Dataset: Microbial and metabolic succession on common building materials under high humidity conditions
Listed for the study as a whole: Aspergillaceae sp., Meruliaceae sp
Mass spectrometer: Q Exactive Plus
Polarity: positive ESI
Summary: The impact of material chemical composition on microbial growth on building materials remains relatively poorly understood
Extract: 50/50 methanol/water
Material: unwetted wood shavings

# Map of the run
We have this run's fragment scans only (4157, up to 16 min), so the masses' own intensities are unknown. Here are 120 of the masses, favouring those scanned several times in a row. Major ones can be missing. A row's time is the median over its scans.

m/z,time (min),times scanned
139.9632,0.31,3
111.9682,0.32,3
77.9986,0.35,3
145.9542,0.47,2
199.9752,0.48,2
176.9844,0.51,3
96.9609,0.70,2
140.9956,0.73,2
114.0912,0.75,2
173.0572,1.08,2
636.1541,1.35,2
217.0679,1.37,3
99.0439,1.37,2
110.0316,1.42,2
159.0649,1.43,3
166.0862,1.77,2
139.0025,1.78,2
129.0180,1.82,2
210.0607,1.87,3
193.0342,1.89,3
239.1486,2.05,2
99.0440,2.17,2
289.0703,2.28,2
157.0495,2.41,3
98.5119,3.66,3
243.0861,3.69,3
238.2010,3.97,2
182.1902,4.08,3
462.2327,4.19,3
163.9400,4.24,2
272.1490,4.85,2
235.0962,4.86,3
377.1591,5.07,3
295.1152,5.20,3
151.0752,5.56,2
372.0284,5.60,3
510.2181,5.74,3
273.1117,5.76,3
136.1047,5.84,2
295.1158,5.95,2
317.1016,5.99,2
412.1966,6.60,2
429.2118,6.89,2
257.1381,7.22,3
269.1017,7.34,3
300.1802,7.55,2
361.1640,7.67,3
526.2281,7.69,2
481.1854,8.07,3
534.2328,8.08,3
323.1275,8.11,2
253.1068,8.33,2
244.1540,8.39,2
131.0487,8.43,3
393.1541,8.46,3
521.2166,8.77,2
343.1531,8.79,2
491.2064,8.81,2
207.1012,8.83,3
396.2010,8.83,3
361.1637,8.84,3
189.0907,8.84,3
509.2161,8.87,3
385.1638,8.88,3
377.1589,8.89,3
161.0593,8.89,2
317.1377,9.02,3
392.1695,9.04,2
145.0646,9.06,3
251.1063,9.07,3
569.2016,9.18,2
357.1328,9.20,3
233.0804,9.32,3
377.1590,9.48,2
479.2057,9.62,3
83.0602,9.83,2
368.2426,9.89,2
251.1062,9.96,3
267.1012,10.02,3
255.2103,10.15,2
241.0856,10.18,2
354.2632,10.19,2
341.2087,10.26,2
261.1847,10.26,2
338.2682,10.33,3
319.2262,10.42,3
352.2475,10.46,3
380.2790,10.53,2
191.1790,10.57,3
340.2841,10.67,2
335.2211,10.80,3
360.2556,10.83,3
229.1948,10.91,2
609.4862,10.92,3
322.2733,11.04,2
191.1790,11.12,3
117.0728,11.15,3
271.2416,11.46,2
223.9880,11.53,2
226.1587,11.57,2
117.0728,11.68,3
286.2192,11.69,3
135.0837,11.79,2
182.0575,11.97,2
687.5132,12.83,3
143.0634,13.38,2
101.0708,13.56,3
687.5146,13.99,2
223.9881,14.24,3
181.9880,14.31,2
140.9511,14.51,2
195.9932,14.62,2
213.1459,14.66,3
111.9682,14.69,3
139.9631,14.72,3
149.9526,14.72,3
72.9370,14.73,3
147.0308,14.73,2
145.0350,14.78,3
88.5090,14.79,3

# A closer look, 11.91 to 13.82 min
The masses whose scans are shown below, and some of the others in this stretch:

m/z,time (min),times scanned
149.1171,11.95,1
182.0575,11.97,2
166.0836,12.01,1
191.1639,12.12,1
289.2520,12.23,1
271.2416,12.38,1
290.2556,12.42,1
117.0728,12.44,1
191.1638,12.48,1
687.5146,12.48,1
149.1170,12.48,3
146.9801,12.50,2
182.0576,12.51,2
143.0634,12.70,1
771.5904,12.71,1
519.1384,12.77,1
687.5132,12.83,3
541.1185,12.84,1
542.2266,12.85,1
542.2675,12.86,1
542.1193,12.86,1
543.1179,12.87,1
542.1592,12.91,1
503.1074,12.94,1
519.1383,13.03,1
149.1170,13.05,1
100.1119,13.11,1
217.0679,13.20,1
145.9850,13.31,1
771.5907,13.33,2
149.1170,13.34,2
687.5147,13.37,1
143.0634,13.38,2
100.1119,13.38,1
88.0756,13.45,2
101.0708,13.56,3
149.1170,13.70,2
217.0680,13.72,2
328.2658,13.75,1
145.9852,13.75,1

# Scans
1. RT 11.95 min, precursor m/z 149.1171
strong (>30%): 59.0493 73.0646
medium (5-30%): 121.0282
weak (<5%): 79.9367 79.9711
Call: Ion C7H17O3+, likely [M+H]+ of C7H16O3; structure open.
Assigned peaks: 59.0493: C3H7O+ (loss of C4H10O2); 73.0646: C4H9O+ (loss of C3H8O2)
Candidates for C7H16O3 [M+H]+, with the chance of each: 1-(1-methoxypropan-2-yloxy)propan-2-ol, COCC(C)OCC(C)O 21%; 2-(2-methoxypropoxy)propan-1-ol, COC(C)COC(C)CO 3%; other 76%

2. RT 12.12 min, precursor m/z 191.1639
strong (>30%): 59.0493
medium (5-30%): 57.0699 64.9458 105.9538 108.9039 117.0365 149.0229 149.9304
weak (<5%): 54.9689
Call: Ion C10H23O3+, likely [M+H]+ of C10H22O3; structure open.
Assigned peaks: 57.0699: C4H9+ (loss of C6H14O3); 59.0493: C3H7O+ (loss of C7H16O2)
Candidates for C10H22O3 [M+H]+, with the chance of each: 1-(1-butoxypropan-2-yloxy)propan-2-ol, CCCCOCC(C)OCC(C)O 17%; 3-(3-butoxypropoxy)propan-1-ol, CCCCOCCCOCCCO (in silico) 3%; other 80%

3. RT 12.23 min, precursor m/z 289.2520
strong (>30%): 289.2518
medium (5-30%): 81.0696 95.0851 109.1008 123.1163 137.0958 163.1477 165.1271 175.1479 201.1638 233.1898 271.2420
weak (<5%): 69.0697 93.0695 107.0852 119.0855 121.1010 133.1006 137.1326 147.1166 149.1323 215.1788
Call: The ion is C20H33O+.
Assigned peaks: 69.0697: C5H9+; 81.0696: C6H9+; 93.0695: C7H9+ (loss of C13H24O); 95.0851: C7H11+ (loss of C13H22O); 107.0852: C8H11+ (loss of C12H22O); 109.1008: C8H13+ (loss of C12H20O); 119.0855: C9H11+ (loss of C11H22O); 121.1010: C9H13+ (loss of C11H20O); 123.1163: C9H15+ (loss of C11H18O); 133.1006: C10H13+ (loss of C10H20O); 137.0958: C9H13O+ (loss of C11H20); 137.1326: C10H17+ (loss of C10H16O); 147.1166: C11H15+ (loss of C9H18O); 149.1323: C11H17+ (loss of C9H16O); 163.1477: C12H19+ (loss of C8H14O); 165.1271: C11H17O+ (loss of C9H16); 175.1479: C13H19+ (loss of C7H14O); 201.1638: C15H21+ (loss of C5H12O); 215.1788: C16H23+ (loss of C4H10O); 233.1898: C16H25O+ (loss of C4H8); 271.2420: C20H31+ (loss of H2O); 289.2518: C20H33O+ precursor

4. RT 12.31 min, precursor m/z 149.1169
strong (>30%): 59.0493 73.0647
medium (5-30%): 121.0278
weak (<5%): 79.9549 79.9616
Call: Ion C7H17O3+, likely [M+H]+ of C7H16O3; structure open.
Assigned peaks: 59.0493: C3H7O+ (loss of C4H10O2); 73.0647: C4H9O+ (loss of C3H8O2)
Candidates for C7H16O3 [M+H]+, with the chance of each: 1-(1-methoxypropan-2-yloxy)propan-2-ol, COCC(C)OCC(C)O 21%; 2-(2-methoxypropoxy)propan-1-ol, COC(C)COC(C)CO 3%; other 76%

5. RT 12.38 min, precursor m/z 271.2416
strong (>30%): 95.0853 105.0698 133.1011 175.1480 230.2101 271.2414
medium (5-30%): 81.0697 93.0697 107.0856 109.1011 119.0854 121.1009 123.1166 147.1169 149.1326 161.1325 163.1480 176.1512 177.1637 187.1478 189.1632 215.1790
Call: The ion is C20H31+.
Assigned peaks: 81.0697: C6H9+ (loss of C14H22); 93.0697: C7H9+ (loss of C13H22); 95.0853: C7H11+ (loss of C13H20); 105.0698: C8H9+ (loss of C12H22); 107.0856: C8H11+ (loss of C12H20); 109.1011: C8H13+ (loss of C12H18); 119.0854: C9H11+ (loss of C11H20); 121.1009: C9H13+ (loss of C11H18); 123.1166: C9H15+ (loss of C11H16); 133.1011: C10H13+ (loss of C10H18); 147.1169: C11H15+ (loss of C9H16); 149.1326: C11H17+ (loss of C9H14); 161.1325: C12H17+ (loss of C8H14); 163.1480: C12H19+ (loss of C8H12); 175.1480: C13H19+ (loss of C7H12); 177.1637: C13H21+ (loss of C7H10); 187.1478: C14H19+ (loss of C6H12); 189.1632: C14H21+ (loss of C6H10); 215.1790: C16H23+ (loss of C4H8); 271.2414: C20H31+ precursor

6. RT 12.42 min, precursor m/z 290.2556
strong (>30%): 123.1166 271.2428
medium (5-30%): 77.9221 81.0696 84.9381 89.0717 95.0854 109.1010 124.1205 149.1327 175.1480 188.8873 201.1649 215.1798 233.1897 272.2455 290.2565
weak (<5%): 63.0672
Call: Ion formula probably C20H33O+. What was isolated is the M+1 isotope of that ion.

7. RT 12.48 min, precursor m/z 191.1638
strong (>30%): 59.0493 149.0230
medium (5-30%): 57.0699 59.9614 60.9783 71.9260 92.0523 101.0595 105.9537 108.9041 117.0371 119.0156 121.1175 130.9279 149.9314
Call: Ion C10H23O3+, likely [M+H]+ of C10H22O3; structure open.
Assigned peaks: 57.0699: C4H9+ (loss of C6H14O3); 59.0493: C3H7O+ (loss of C7H16O2); 101.0595: C5H9O2+
Candidates for C10H22O3 [M+H]+, with the chance of each: 1-(1-butoxypropan-2-yloxy)propan-2-ol, CCCCOCC(C)OCC(C)O 17%; 3-(3-butoxypropoxy)propan-1-ol, CCCCOCCCOCCCO (in silico) 3%; other 80%

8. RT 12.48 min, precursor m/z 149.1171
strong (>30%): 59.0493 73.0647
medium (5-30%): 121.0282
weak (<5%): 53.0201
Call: Ion C7H17O3+, likely [M+H]+ of C7H16O3; structure open.
Assigned peaks: 59.0493: C3H7O+ (loss of C4H10O2); 73.0647: C4H9O+ (loss of C3H8O2)
Candidates for C7H16O3 [M+H]+, with the chance of each: 1-(1-methoxypropan-2-yloxy)propan-2-ol, COCC(C)OCC(C)O 21%; 2-(2-methoxypropoxy)propan-1-ol, COC(C)COC(C)CO 3%; other 76%

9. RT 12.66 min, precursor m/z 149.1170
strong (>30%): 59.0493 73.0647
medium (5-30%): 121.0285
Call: Ion C7H17O3+, likely [M+H]+ of C7H16O3; structure open. Class: Organooxygen compounds.
Assigned peaks: 59.0493: C3H7O+ (loss of C4H10O2); 73.0647: C4H9O+ (loss of C3H8O2)
Candidates for C7H16O3 [M+H]+, with the chance of each: 1-(1-methoxypropan-2-yloxy)propan-2-ol, COCC(C)OCC(C)O 21%; 2-(2-methoxypropoxy)propan-1-ol, COC(C)COC(C)CO 3%; other 76%

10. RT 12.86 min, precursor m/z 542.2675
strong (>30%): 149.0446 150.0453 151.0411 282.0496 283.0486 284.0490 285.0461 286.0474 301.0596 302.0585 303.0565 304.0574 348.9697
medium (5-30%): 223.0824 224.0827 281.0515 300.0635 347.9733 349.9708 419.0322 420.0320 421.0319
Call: By mass alone: 149.0446 C5H9O5+.

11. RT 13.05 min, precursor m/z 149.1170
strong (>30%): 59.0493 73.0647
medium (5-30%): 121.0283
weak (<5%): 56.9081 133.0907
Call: Ion C7H17O3+, likely [M+H]+ of C7H16O3; structure open.
Assigned peaks: 59.0493: C3H7O+ (loss of C4H10O2); 73.0647: C4H9O+ (loss of C3H8O2)
Candidates for C7H16O3 [M+H]+, with the chance of each: 1-(1-methoxypropan-2-yloxy)propan-2-ol, COCC(C)OCC(C)O 21%; 2-(2-methoxypropoxy)propan-1-ol, COC(C)COC(C)CO 3%; other 76%

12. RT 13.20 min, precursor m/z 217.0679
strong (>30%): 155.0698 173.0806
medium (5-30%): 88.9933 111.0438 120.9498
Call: Ion formula probably C7H14NaO6+. This spectrum alone may not be enough to confirm it.

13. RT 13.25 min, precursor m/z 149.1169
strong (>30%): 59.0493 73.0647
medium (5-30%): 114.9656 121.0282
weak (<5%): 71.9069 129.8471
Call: Ion C7H17O3+, likely [M+H]+ of C7H16O3; structure open.
Assigned peaks: 59.0493: C3H7O+ (loss of C4H10O2); 73.0647: C4H9O+ (loss of C3H8O2)
Candidates for C7H16O3 [M+H]+, with the chance of each: 1-(1-methoxypropan-2-yloxy)propan-2-ol, COCC(C)OCC(C)O 21%; 2-(2-methoxypropoxy)propan-1-ol, COC(C)COC(C)CO 3%; other 76%

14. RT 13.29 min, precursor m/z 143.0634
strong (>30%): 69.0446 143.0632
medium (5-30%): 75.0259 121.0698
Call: Ion C6H11N2S+, likely [M+H]+ of C6H10N2S; structure open.
Assigned peaks: 69.0446: C3H5N2+ (loss of C3H6S); 75.0259: C3H7S+ (loss of C3H4N2); 143.0632: C6H11N2S+ precursor
Candidates for C6H10N2S [M+H]+, with the chance of each: 2-pyrazol-1-ylpropane-2-thiol, CC(C)(S)n1cccn1 10%; 3-imidazol-1-ylpropane-1-thiol, SCCCn1ccnc1 5%; 1-imidazol-1-ylpropane-2-thiol, CC(S)Cn1ccnc1 4%; other 81%

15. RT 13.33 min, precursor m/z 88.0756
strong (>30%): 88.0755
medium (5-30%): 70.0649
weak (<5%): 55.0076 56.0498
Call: Ion C4H10NO+, likely [M+H]+ of C4H9NO; structure open.
Assigned peaks: 56.0498: C3H6N+ (loss of CH4O); 70.0649: C4H8N+ (loss of H2O); 88.0755: C4H10NO+ precursor
Candidates for C4H9NO [M+H]+, with the chance of each: 2-(1-Aziridinyl)ethanol, OCCN1CC1 35%; 1-(methylamino)prop-2-en-1-ol, C=CC(O)NC 8%; 2-ethylaziridin-2-ol, CCC1(O)CN1 8%; other 49%

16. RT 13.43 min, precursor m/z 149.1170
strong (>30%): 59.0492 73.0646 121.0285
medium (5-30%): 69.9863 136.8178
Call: Ion C7H17O3+, likely [M+H]+ of C7H16O3; structure open.
Assigned peaks: 59.0492: C3H7O+ (loss of C4H10O2); 73.0646: C4H9O+ (loss of C3H8O2)
Candidates for C7H16O3 [M+H]+, with the chance of each: 1-(1-methoxypropan-2-yloxy)propan-2-ol, COCC(C)OCC(C)O 21%; 2-(2-methoxypropoxy)propan-1-ol, COC(C)COC(C)CO 3%; other 76%

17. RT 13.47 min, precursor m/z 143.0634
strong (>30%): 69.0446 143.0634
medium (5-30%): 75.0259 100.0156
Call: Ion C6H11N2S+, likely [M+H]+ of C6H10N2S; structure open.
Assigned peaks: 69.0446: C3H5N2+ (loss of C3H6S); 75.0259: C3H7S+ (loss of C3H4N2); 143.0634: C6H11N2S+ precursor
Candidates for C6H10N2S [M+H]+, with the chance of each: 2-pyrazol-1-ylpropane-2-thiol, CC(C)(S)n1cccn1 10%; 1-imidazol-1-ylpropane-2-thiol, CC(S)Cn1ccnc1 5%; 3-imidazol-1-ylpropane-1-thiol, SCCCn1ccnc1 4%; other 81%

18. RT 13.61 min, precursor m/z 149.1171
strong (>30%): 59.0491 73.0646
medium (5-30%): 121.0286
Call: Ion C7H17O3+, likely [M+H]+ of C7H16O3; structure open.
Assigned peaks: 59.0491: C3H7O+ (loss of C4H10O2); 73.0646: C4H9O+ (loss of C3H8O2)
Candidates for C7H16O3 [M+H]+, with the chance of each: 1-(1-methoxypropan-2-yloxy)propan-2-ol, COCC(C)OCC(C)O 21%; 2-(2-methoxypropoxy)propan-1-ol, COC(C)COC(C)CO 3%; other 76%

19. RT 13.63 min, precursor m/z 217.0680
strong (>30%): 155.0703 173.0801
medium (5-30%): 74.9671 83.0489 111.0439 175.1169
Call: The ion is C7H14NaO6+. Another ion of the same compound would help confirm this.

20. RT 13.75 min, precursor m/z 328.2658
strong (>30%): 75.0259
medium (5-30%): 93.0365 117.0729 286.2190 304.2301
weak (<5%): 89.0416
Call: Formula only (level 4): C19H37NOS, [M+H]+.
Assigned peaks: 75.0259: C3H7S+; 93.0365: C3H9OS+; 117.0729: C6H13S+; 286.2190: C16H32NOS+ (loss of C3H6)

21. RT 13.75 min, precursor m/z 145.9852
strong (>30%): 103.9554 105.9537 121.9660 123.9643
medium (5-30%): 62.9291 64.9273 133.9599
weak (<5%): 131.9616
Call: Likely inorganic or metal-containing ion.

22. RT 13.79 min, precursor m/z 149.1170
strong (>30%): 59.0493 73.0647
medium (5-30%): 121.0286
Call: Ion C7H17O3+, likely [M+H]+ of C7H16O3; structure open. Class: Organooxygen compounds.
Assigned peaks: 59.0493: C3H7O+ (loss of C4H10O2); 73.0647: C4H9O+ (loss of C3H8O2)
Candidates for C7H16O3 [M+H]+, with the chance of each: 1-(1-methoxypropan-2-yloxy)propan-2-ol, COCC(C)OCC(C)O 21%; 2-(2-methoxypropoxy)propan-1-ol, COC(C)COC(C)CO 3%; other 76%

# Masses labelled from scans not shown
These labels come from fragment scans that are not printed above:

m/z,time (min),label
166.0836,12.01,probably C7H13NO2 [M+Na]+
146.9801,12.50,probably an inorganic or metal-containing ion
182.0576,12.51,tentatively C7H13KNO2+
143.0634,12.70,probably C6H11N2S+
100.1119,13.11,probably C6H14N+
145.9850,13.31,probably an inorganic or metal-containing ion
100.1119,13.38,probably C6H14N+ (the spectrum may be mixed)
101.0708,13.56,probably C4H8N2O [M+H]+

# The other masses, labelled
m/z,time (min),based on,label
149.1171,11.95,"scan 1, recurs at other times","probably C7H16O3 [M+H]+ (perhaps background, or a peak's tail)"
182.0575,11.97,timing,probably [M+K]+ of the molecule that gives 166.0836 (C7H13NO2)
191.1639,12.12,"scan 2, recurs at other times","probably C10H22O3 [M+H]+ (perhaps background, or a peak's tail)"
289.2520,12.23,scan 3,C20H33O+
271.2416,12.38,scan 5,C20H31+
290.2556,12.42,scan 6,perhaps an isotope peak of C20H33O+
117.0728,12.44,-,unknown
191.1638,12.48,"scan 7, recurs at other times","probably C10H22O3 [M+H]+ (perhaps background, or a peak's tail)"
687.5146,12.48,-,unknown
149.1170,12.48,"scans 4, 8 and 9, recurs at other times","probably C7H16O3 [M+H]+ (perhaps background, or a peak's tail)"
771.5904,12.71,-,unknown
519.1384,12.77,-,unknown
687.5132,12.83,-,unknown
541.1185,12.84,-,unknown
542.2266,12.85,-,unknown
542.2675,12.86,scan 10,unknown
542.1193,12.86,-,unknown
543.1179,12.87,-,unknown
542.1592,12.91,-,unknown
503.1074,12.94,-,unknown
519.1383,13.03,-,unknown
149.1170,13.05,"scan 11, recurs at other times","probably C7H16O3 [M+H]+ (perhaps background, or a peak's tail)"
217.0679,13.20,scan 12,tentatively C7H14NaO6+
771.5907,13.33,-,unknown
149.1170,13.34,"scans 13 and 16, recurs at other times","probably C7H16O3 [M+H]+ (perhaps background, or a peak's tail)"
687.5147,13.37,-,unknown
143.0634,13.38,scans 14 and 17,probably C6H10N2S [M+H]+
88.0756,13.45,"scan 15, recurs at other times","probably C4H9NO [M+H]+ (perhaps background, or a peak's tail)"
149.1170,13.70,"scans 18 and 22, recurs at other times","probably C7H16O3 [M+H]+ (perhaps background, or a peak's tail)"
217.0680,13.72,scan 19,probably C7H14NaO6+
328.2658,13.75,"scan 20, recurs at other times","probably C19H37NOS [M+H]+ (perhaps background, or a peak's tail)"
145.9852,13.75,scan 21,probably an inorganic or metal-containing ion

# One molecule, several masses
- At 12.01 min, 2 masses probably come from one molecule, C7H13NO2: 166.0836 [M+Na]+ and 182.0575 [M+K]+.